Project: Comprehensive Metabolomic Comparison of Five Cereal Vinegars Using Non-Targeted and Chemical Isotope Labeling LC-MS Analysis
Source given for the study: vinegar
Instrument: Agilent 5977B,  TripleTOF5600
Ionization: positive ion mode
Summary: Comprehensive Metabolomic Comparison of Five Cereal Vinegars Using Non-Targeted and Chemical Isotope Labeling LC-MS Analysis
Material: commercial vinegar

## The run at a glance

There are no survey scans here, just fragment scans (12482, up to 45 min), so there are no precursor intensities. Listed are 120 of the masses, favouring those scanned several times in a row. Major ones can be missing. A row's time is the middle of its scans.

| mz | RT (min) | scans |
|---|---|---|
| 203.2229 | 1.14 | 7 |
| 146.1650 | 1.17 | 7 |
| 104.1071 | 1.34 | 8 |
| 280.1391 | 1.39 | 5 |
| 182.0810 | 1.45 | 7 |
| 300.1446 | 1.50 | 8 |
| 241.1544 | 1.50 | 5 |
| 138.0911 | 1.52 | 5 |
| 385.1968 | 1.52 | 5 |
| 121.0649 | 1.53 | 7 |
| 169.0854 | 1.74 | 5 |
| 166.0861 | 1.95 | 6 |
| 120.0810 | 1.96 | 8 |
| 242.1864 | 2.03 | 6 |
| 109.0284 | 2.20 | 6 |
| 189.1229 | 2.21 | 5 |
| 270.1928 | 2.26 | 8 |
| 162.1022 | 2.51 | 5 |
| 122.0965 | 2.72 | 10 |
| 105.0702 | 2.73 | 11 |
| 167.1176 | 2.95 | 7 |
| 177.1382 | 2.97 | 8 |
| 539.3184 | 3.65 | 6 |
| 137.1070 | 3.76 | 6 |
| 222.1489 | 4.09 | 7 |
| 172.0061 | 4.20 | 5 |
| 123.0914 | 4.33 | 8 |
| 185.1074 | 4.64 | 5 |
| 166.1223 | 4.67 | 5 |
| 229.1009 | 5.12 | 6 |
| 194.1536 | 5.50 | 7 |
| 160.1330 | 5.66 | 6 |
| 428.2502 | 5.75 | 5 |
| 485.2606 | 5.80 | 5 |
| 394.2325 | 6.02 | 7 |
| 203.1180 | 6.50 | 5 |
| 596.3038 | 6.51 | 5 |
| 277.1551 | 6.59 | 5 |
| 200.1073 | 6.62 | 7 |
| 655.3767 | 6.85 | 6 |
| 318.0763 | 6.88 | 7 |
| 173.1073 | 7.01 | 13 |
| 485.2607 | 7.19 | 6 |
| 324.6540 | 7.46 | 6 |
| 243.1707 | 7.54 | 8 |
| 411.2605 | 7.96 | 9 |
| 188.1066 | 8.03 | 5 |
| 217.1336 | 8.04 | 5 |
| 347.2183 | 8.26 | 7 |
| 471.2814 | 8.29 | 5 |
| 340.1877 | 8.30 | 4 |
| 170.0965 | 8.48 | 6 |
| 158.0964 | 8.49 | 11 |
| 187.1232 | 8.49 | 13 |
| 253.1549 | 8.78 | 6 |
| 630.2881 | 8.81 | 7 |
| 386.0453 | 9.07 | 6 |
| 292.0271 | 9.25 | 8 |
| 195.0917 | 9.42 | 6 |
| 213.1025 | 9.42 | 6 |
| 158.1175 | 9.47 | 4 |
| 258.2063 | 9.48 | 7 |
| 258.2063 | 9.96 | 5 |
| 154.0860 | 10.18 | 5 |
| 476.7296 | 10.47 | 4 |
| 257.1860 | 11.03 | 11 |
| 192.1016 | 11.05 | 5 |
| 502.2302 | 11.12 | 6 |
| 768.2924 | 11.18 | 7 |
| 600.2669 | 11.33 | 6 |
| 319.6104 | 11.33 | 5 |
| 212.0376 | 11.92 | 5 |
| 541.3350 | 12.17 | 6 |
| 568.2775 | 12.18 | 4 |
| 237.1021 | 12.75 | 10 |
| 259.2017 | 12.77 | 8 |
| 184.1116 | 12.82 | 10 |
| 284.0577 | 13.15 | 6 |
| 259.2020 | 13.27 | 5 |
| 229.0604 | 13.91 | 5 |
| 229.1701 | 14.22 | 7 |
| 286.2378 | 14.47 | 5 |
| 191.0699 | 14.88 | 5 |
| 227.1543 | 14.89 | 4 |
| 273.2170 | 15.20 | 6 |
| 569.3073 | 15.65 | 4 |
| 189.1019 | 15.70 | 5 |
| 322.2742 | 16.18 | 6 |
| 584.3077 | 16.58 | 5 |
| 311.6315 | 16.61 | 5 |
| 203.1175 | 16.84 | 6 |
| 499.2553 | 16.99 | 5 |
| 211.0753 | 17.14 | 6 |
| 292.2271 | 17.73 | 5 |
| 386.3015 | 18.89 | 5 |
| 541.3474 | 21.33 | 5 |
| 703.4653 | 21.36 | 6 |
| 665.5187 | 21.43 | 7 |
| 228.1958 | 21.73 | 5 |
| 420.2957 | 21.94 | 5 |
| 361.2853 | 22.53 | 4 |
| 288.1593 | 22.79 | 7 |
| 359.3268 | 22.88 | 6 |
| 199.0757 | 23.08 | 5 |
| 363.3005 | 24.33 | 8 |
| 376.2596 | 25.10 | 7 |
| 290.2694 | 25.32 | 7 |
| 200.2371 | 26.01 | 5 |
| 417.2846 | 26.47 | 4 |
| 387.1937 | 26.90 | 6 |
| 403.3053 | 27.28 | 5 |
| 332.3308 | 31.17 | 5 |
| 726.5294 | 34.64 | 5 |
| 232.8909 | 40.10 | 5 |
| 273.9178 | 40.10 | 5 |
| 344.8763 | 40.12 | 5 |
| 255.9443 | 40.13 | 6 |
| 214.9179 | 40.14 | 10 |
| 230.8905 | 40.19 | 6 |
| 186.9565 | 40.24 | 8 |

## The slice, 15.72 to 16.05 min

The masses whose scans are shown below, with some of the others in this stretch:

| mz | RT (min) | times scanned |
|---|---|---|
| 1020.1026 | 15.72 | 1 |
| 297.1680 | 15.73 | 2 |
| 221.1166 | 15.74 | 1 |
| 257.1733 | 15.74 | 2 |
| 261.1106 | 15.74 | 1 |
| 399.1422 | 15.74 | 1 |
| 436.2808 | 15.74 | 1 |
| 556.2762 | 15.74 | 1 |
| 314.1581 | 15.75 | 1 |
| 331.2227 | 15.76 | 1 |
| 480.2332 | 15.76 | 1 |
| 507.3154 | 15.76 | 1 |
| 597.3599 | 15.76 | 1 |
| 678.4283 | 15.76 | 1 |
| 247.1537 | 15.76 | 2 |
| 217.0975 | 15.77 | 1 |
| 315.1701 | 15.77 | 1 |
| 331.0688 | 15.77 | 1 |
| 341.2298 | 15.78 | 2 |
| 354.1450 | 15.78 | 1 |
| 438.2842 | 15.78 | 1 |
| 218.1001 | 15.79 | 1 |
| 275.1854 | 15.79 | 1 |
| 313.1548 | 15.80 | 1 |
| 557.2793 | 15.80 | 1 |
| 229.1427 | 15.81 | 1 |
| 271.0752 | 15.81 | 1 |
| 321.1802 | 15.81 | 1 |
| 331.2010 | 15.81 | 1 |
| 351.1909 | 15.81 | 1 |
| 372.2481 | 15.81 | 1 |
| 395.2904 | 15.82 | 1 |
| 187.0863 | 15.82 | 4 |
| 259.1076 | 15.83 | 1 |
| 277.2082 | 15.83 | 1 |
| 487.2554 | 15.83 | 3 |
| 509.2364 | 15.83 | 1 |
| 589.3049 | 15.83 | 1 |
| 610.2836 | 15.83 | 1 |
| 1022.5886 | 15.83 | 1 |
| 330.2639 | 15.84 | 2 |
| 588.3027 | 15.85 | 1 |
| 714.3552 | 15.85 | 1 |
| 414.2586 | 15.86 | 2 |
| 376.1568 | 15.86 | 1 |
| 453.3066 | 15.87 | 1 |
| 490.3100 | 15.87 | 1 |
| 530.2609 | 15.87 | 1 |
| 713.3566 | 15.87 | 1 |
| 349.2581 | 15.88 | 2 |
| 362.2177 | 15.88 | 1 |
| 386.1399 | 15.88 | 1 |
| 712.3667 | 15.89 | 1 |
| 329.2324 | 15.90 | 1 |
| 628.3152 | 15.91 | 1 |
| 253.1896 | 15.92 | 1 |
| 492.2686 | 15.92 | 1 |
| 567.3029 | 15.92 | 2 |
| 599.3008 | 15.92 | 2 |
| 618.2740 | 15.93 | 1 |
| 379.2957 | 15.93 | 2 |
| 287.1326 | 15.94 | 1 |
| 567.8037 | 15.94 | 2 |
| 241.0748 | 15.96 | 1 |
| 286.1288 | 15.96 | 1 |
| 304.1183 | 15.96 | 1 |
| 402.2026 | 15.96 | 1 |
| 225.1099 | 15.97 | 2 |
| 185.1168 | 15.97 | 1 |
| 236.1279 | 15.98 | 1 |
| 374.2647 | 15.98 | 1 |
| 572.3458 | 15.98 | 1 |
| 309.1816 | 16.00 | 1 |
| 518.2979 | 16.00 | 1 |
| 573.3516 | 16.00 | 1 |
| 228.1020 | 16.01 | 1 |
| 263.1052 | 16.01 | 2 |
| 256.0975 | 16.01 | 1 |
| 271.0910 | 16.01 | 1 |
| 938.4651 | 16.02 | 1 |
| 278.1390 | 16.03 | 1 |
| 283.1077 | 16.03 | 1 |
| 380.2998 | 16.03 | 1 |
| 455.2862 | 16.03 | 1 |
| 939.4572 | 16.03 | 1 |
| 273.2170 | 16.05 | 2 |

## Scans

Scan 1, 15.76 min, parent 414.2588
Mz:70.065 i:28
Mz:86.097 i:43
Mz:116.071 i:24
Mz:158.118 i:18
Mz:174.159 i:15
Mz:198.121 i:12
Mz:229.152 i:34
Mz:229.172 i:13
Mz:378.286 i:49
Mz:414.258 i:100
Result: By mass alone: 116.071 C5H10NO2+, 86.097 C5H12N+, 70.065 C4H8N+. Commonly read as 86.097 (leucine or isoleucine immonium), 70.065 (proline immonium), though other structures fit.

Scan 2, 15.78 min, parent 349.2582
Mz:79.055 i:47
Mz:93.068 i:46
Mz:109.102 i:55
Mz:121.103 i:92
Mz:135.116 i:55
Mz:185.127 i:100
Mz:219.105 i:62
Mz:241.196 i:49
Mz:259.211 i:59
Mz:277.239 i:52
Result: Best ion formula, uncertain: C18H37O6+. The call may need more than this one scan. Some main peaks are unassigned, so the spectrum may be mixed.

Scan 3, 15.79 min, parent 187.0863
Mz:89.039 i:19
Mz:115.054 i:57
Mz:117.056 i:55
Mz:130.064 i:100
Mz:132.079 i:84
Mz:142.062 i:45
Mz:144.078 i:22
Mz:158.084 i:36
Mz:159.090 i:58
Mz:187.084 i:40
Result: Best ion formula, uncertain: C11H11N2O+. The call may need more than this one scan.

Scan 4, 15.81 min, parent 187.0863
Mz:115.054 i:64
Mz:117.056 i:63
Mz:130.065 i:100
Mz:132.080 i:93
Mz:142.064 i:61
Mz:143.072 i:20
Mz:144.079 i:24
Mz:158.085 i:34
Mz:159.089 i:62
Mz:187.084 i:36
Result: Oxonoreleagnine, C11H10N2O, [M+H]+, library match (level 2). SMILES O=C1NCCc2c1[nH]c1ccccc21 Stereochemistry is not determined. Compound class: Organoheterocyclic compounds / Indoles and derivatives.
Peak assignments: 132.080 C9H10N+ (loss of C2HNO); 130.065 C9H8N+ indolylmethyl (quinolinium); 115.054 C9H7+ (loss of C2H4N2O)

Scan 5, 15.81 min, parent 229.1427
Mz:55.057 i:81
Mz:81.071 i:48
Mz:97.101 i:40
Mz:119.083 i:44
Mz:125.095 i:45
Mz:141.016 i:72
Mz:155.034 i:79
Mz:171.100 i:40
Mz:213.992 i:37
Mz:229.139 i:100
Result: Losses from the precursor: C5H8O4 to 97.101. By mass alone: 97.101 C7H13+, 81.071 C6H9+.

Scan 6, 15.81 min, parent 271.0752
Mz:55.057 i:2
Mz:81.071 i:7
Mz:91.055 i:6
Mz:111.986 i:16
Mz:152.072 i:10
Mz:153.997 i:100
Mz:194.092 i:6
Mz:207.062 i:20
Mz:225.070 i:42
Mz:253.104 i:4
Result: Best ion formula, uncertain: C11H15N2O4S+.
Peak assignments: 225.070 C10H13N2O2S+ (loss of CH2O2); 153.997 C6H4NO2S+; 152.072 C8H10NO2+; 111.986 C4H2NOS+; 91.055 C7H7+; 81.071 C6H9+
Possible structures for C11H14N2O4S [M+H]+ (probability): 3-methyl-2-[(2-nitrophenyl)sulfanylamino]butanoic acid, CC(C)C(NSc1ccccc1[N+](=O)[O-])C(=O)O 0.11; something else 0.89

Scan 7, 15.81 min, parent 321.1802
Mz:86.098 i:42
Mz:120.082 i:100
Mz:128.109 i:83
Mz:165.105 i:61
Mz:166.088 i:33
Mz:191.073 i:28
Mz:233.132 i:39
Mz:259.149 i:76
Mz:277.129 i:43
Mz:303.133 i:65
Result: Ion C17H25N2O4+, likely [M+H]+ of C17H24N2O4; structure open. Some main peaks are unassigned, so the spectrum may be mixed.

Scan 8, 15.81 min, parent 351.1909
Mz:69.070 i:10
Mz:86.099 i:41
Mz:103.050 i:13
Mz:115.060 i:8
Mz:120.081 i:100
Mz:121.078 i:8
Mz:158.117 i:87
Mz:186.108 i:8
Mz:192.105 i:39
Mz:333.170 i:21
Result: By mass alone: 120.081 C8H10N+, 69.070 C5H9+. Commonly read as 120.081 (phenylalanine immonium), though other structures fit.

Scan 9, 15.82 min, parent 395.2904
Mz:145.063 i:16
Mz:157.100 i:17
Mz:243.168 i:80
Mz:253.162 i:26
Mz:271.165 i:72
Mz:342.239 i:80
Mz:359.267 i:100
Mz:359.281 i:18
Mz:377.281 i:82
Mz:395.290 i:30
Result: Best ion formula, uncertain: C22H39N2O4+.

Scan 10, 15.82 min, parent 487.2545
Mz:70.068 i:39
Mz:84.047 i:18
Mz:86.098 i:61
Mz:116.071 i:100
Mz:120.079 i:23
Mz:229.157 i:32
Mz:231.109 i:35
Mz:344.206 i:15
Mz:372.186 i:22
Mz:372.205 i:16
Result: Best ion formula, uncertain: C25H35N4O6+.
Peak assignments: 372.205 C21H28N2O4+•; 372.186 C24H24N2O2+•; 231.109 C8H15N4O4+; 229.157 C11H21N2O3+; 116.071 C5H10NO2+; 86.098 C5H12N+
Possible structures for C25H34N4O6 [M+H]+ (probability): CC(C)CC(NC(=O)C(Cc1ccccc1)NC(=O)C1CCC(=O)N1)C(=O)N1CCCC1C(=O)O (in silico) 0.14; something else 0.86

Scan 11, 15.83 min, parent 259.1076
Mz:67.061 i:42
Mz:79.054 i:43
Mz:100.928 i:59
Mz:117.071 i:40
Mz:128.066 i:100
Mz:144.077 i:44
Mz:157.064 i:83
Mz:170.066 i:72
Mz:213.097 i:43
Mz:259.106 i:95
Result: By mass alone: 79.054 C6H7+.

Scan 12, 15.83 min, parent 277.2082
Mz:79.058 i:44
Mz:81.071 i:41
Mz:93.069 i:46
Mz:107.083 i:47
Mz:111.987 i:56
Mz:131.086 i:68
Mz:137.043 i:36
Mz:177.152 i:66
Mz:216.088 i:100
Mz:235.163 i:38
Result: Losses from the precursor: C3H6 to 235.163.

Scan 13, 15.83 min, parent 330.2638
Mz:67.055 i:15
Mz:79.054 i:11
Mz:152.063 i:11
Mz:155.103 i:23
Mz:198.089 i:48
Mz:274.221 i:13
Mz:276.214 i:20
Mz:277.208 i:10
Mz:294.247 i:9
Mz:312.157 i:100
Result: Best ion formula, uncertain: C18H36NO4+. Some main peaks are unassigned, so the spectrum may be mixed.

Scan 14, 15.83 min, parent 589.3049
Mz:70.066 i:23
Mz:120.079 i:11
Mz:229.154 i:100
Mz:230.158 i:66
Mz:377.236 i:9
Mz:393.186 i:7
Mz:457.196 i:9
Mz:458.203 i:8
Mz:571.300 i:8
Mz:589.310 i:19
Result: Ion C29H42N5O8+, likely [M+H]+ of C29H41N5O8; structure open. What was isolated is the M+1 isotope of that ion.

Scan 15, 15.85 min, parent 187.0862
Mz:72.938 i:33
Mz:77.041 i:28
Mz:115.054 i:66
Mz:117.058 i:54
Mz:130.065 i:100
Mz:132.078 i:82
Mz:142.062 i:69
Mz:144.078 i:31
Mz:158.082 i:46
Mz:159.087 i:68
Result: By mass alone: 130.065 C9H8N+, 115.054 C9H7+. Commonly read as 130.065 (indole methylene), though other structures fit.

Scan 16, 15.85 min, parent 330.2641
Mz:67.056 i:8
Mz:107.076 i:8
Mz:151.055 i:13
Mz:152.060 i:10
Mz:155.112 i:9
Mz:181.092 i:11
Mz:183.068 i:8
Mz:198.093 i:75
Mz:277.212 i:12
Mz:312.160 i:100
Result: Best ion formula, uncertain: C18H36NO4+. Some main peaks are unassigned, so the spectrum may be mixed.

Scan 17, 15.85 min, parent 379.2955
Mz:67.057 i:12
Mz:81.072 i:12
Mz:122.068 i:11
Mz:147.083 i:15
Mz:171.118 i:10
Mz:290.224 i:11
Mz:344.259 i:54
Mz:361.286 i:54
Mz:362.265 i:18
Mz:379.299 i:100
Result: Ion formula C22H39N2O3+; adduct and structure open.
Peak assignments: 379.299 precursor; 361.286 C22H37N2O2+ (loss of H2O); 344.259 C22H34NO2+ (loss of H2O + NH3); 290.224 C19H30O2+•; 171.118 C13H15+

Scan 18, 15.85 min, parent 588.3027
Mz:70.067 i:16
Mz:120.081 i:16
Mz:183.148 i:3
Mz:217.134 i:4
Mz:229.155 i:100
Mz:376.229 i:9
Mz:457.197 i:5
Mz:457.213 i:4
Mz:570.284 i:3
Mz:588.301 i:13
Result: Ion C29H42N5O8+, likely [M+H]+ of C29H41N5O8; structure open.
Peak assignments: 588.301 precursor; 457.213 C28H29N2O4+; 457.197 C24H29N2O7+; 376.229 C25H30NO2+; 229.155 C11H21N2O3+; 120.081 C8H10N+

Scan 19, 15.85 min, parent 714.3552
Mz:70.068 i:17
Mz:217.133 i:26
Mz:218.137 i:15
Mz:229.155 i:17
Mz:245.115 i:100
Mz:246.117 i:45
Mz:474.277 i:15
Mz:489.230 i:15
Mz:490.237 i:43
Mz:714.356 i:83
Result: Formula only (level 4): C39H45F2N7O4, [M+H]+.
Peak assignments: 714.356 precursor; 229.155 C11H21N2O3+; 217.133 C13H17N2O+

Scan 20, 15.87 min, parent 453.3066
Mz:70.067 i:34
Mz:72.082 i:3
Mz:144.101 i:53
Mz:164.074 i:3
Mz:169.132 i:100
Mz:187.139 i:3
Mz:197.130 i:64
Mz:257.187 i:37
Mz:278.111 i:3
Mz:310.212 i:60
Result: Ion C23H41N4O5+, likely [M+H]+ of C23H40N4O5; structure open.
Peak assignments: 310.212 C16H28N3O3+; 257.187 C13H25N2O3+; 197.130 C10H17N2O2+; 144.101 C7H14NO2+

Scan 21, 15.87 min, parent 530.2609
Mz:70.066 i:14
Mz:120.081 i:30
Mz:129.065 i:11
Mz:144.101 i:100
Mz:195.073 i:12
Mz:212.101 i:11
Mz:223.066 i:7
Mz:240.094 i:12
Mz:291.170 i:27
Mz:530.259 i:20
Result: By mass alone: 120.081 C8H10N+, 70.066 C4H8N+. Commonly read as 120.081 (phenylalanine immonium), though other structures fit.

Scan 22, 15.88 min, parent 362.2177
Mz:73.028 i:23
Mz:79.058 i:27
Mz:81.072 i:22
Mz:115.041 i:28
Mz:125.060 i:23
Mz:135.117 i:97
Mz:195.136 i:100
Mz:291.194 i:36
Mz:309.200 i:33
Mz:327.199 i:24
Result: Best ion formula, uncertain: C17H32NO7+. The call may need more than this one scan.

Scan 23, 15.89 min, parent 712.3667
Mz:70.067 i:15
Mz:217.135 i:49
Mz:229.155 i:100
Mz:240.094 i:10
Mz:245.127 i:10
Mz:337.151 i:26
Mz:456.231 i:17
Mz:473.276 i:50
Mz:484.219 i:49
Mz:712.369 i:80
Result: Ion C35H50N7O9+, likely [M+H]+ of C35H49N7O9; structure open. Likely class: Polypeptides.
Peak assignments: 712.369 precursor; 240.094 C5H14N5O6+; 229.155 C11H21N2O3+; 217.135 C13H17N2O+

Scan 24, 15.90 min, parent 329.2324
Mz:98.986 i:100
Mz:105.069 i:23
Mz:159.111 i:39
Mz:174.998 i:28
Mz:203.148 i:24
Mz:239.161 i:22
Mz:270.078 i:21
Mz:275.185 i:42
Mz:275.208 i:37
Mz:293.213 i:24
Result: Best ion formula, uncertain: C18H33O5+. The call may need more than this one scan. Some main peaks are unassigned, so the spectrum may be mixed.

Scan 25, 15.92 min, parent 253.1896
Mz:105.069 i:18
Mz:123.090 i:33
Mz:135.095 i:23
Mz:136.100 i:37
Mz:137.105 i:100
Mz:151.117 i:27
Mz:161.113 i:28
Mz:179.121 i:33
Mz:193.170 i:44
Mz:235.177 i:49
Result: Losses from the precursor: C2H4O2 to 193.170.

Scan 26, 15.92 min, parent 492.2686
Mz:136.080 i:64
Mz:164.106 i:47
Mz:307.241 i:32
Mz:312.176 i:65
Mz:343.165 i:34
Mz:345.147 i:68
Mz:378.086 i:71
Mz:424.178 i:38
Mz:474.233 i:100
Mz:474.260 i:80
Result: Losses from the precursor: H2O to 474.260.

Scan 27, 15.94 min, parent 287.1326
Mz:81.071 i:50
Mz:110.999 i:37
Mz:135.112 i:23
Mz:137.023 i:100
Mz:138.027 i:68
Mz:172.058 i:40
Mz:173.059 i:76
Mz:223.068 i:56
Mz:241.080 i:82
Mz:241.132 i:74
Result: Best ion formula, uncertain: C13H20NO6+. What was isolated is the M+1 isotope of that ion.

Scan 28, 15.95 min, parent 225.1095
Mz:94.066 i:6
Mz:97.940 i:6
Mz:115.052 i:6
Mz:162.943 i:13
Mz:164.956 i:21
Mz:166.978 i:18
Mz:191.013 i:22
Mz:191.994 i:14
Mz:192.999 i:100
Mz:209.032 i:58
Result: Ion formula C10H18NaO4+; adduct and structure open. Another ion of the same compound would help confirm this. Some main peaks are unassigned, so the spectrum may be mixed.

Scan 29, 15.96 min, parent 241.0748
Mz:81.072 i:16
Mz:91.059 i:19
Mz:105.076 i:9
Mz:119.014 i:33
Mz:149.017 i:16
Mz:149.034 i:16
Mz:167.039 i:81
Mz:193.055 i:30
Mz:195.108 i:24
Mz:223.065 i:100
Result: Losses from the precursor: H2O to 223.065. Candidate ion formulas, none certain: C9H13N4O2S+, score 0.86. If right, neutral C9H12N4O2S, [M+H]+. Assuming C9H13N4O2S+: assigned product ions: 223.065 C9H11N4OS+, 193.055 C8H9N4S+, 167.039 C6H7N4S+, 149.034 C7H5N2O2+, 149.017 C7H5N2S+.

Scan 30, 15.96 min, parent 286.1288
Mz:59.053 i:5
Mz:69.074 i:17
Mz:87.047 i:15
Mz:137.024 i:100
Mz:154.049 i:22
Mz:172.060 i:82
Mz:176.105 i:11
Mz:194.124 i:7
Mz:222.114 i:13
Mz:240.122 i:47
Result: Ion C13H20NO6+, likely [M+H]+ of C13H19NO6; structure open. Likely class: Carboxylic acids and derivatives.
Peak assignments: 240.122 C12H18NO4+ (loss of CH2O2); 222.114 C12H16NO3+ (loss of CH2O2 + H2O); 172.060 C7H10NO4+; 154.049 C7H8NO3+; 137.024 C7H5O3+

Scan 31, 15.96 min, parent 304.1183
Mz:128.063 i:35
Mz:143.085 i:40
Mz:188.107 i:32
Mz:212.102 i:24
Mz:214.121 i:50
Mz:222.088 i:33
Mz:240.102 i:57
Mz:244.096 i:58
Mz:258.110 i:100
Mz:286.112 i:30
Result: Ion C16H18NO5+, likely [M+H]+ of C16H17NO5; structure open.

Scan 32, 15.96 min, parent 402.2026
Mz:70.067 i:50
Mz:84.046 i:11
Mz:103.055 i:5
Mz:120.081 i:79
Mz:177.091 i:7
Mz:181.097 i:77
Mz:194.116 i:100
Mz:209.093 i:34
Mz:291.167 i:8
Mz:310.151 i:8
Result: Ion C21H28N3O5+, likely [M+H]+ of C21H27N3O5; structure open. Likely class: Carboxylic acids and derivatives.
Peak assignments: 209.093 C10H13N2O3+; 181.097 C9H13N2O2+; 177.091 C11H13O2+; 120.081 C8H10N+; 103.055 C8H7+; 84.046 C4H6NO+
Possible structures for C21H27N3O5 [M+H]+ (probability): CCOC(=O)C(Cc1ccccc1)NC(=O)C1CCCN1C(=O)C1CCC(=O)N1 (in silico) 0.11; something else 0.89

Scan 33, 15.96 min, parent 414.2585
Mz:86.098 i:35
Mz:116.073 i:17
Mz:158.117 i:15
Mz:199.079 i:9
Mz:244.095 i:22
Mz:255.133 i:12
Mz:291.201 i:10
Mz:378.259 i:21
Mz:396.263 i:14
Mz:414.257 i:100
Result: By mass alone: 86.098 C5H12N+. Commonly read as 86.098 (leucine or isoleucine immonium), though other structures fit.

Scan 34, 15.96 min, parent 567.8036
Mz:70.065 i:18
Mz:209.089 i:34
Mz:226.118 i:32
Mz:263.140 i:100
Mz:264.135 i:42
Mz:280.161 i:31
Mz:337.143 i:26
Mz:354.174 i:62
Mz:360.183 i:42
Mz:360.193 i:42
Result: By mass alone: 70.065 C4H8N+. Commonly read as 70.065 (proline immonium), though other structures fit.

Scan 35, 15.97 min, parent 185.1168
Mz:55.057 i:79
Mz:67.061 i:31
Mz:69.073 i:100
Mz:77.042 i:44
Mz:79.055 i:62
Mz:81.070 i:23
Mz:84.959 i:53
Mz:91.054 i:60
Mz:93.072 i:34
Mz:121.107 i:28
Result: By mass alone: 81.070 C6H9+, 79.055 C6H7+.

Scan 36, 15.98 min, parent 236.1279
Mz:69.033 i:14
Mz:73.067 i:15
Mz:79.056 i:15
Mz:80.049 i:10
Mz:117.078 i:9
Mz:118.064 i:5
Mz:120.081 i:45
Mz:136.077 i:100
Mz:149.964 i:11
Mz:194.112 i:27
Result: Ion C13H18NO3+, likely [M+H]+ of C13H17NO3; structure open.
Peak assignments: 136.077 C8H10NO+; 120.081 C8H10N+; 80.049 C5H6N+; 69.033 C4H5O+

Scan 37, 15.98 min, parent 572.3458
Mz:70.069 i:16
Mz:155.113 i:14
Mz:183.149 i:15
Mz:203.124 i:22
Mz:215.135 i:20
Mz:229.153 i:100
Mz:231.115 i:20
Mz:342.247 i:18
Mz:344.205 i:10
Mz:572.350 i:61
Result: Ion C27H50N5O6S+, likely [M+H]+ of C27H49N5O6S; structure open.
Peak assignments: 572.350 precursor; 342.247 C19H36NO2S+

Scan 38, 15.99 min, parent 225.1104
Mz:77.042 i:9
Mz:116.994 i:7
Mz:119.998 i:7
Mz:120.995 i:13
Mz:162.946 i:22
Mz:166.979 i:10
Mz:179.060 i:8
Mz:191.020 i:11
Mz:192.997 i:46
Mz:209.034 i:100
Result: Ion formula C10H18NaO4+; adduct and structure open. Another ion of the same compound would help confirm this. Some main peaks are unassigned, so the spectrum may be mixed.

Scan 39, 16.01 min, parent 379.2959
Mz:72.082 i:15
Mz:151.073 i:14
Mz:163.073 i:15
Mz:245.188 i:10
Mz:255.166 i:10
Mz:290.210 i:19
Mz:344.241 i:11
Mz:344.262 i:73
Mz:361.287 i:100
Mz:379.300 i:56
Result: Losses from the precursor: H2O to 361.287, H2O + NH3 to 344.262. By mass alone: 72.082 C4H10N+.

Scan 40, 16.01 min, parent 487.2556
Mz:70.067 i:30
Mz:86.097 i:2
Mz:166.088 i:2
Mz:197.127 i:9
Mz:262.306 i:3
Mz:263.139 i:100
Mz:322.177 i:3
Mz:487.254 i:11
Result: Ion formula C25H35N4O6+; adduct and structure open.
Peak assignments: 487.254 precursor; 263.139 C14H19N2O3+

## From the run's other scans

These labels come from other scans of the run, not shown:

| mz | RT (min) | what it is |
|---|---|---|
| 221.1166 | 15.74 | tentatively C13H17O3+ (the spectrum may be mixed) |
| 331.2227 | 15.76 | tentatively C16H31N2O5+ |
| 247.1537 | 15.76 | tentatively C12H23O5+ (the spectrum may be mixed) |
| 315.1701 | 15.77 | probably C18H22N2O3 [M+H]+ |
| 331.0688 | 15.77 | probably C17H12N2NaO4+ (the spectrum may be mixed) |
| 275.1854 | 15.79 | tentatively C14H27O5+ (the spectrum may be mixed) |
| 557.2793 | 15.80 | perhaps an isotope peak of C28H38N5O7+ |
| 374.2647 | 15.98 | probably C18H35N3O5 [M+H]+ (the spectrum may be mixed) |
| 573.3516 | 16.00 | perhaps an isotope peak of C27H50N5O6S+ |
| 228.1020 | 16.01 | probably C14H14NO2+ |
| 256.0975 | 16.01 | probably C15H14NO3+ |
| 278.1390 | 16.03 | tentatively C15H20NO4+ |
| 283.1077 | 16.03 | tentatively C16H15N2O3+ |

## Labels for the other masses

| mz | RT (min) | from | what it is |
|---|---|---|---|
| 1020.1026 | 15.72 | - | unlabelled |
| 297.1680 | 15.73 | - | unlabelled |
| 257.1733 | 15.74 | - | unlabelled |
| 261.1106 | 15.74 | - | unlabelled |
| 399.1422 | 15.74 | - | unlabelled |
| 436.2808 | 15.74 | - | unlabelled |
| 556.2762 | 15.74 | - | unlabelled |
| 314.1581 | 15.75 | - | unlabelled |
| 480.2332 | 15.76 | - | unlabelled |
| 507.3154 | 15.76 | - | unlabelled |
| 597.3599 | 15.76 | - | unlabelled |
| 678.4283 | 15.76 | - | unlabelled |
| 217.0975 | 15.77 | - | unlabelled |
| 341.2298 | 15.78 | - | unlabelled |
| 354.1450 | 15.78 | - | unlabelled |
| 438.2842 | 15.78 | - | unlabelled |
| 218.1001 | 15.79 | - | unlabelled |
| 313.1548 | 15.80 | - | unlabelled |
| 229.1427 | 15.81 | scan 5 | unlabelled |
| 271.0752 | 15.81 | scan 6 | tentatively C11H15N2O4S+ |
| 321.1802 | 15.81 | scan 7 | probably C17H24N2O4 [M+H]+ (the spectrum may be mixed) |
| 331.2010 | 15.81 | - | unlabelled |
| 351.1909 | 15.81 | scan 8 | unlabelled |
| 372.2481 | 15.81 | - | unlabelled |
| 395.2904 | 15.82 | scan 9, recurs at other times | tentatively C22H39N2O4+ (perhaps background, or a peak's tail) |
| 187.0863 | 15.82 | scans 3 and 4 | putatively Oxonoreleagnine, C11H10N2O [M+H]+ |
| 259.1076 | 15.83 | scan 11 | unlabelled |
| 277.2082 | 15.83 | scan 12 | unlabelled |
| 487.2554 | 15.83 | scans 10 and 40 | tentatively C25H35N4O6+ |
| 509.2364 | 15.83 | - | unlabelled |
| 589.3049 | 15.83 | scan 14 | perhaps an isotope peak of C29H42N5O8+ |
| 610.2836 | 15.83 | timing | probably [M+Na]+ of the molecule that gives 588.3027 (C29H41N5O8) |
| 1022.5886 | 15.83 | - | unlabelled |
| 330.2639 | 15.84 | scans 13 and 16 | tentatively C18H36NO4+ (the spectrum may be mixed) |
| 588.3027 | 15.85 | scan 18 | probably C29H41N5O8 [M+H]+ |
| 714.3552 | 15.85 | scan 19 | probably C39H45F2N7O4 [M+H]+ |
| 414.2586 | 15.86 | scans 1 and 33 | unlabelled |
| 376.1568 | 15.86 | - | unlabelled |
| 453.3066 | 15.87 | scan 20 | probably C23H40N4O5 [M+H]+ |
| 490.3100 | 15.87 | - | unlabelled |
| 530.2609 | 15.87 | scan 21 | unlabelled |
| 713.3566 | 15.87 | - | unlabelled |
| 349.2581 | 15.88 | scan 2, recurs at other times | tentatively C18H37O6+ (the spectrum may be mixed) (perhaps background, or a peak's tail) |
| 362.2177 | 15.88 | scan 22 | tentatively C17H32NO7+ |
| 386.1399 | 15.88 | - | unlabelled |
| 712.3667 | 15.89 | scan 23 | probably C35H49N7O9 [M+H]+ |
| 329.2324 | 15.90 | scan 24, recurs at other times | tentatively C18H33O5+ (the spectrum may be mixed) (perhaps background, or a peak's tail) |
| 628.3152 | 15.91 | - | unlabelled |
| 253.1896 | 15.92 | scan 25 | unlabelled |
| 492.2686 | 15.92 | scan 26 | unlabelled |
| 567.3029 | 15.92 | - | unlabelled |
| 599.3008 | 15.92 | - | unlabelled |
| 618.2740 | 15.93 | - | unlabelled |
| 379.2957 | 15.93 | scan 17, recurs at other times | C22H39N2O3+ (perhaps background, or a peak's tail) |
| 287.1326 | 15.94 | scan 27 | perhaps an isotope peak of C13H20NO6+ |
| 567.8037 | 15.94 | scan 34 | unlabelled |
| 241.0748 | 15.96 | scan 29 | unlabelled |
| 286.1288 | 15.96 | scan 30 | probably C13H19NO6 [M+H]+ |
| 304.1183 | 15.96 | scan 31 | probably C16H17NO5 [M+H]+ |
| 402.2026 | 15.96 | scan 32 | probably C21H27N3O5 [M+H]+ |
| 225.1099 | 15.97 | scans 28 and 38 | probably C10H18NaO4+ (the spectrum may be mixed) |
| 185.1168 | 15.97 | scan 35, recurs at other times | unlabelled (perhaps background, or a peak's tail) |
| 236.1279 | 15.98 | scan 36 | probably C13H17NO3 [M+H]+ |
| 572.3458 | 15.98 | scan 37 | probably C27H49N5O6S [M+H]+ |
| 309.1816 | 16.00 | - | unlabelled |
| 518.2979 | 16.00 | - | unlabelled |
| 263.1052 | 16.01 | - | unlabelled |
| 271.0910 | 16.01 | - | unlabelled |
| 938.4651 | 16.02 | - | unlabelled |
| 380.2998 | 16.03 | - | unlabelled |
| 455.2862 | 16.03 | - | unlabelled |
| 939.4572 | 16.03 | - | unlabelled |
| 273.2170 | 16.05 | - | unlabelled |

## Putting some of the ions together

- At 15.85 min, 2 masses probably come from one molecule, C29H41N5O8: 588.3027 [M+H]+ and 610.2836 [M+Na]+.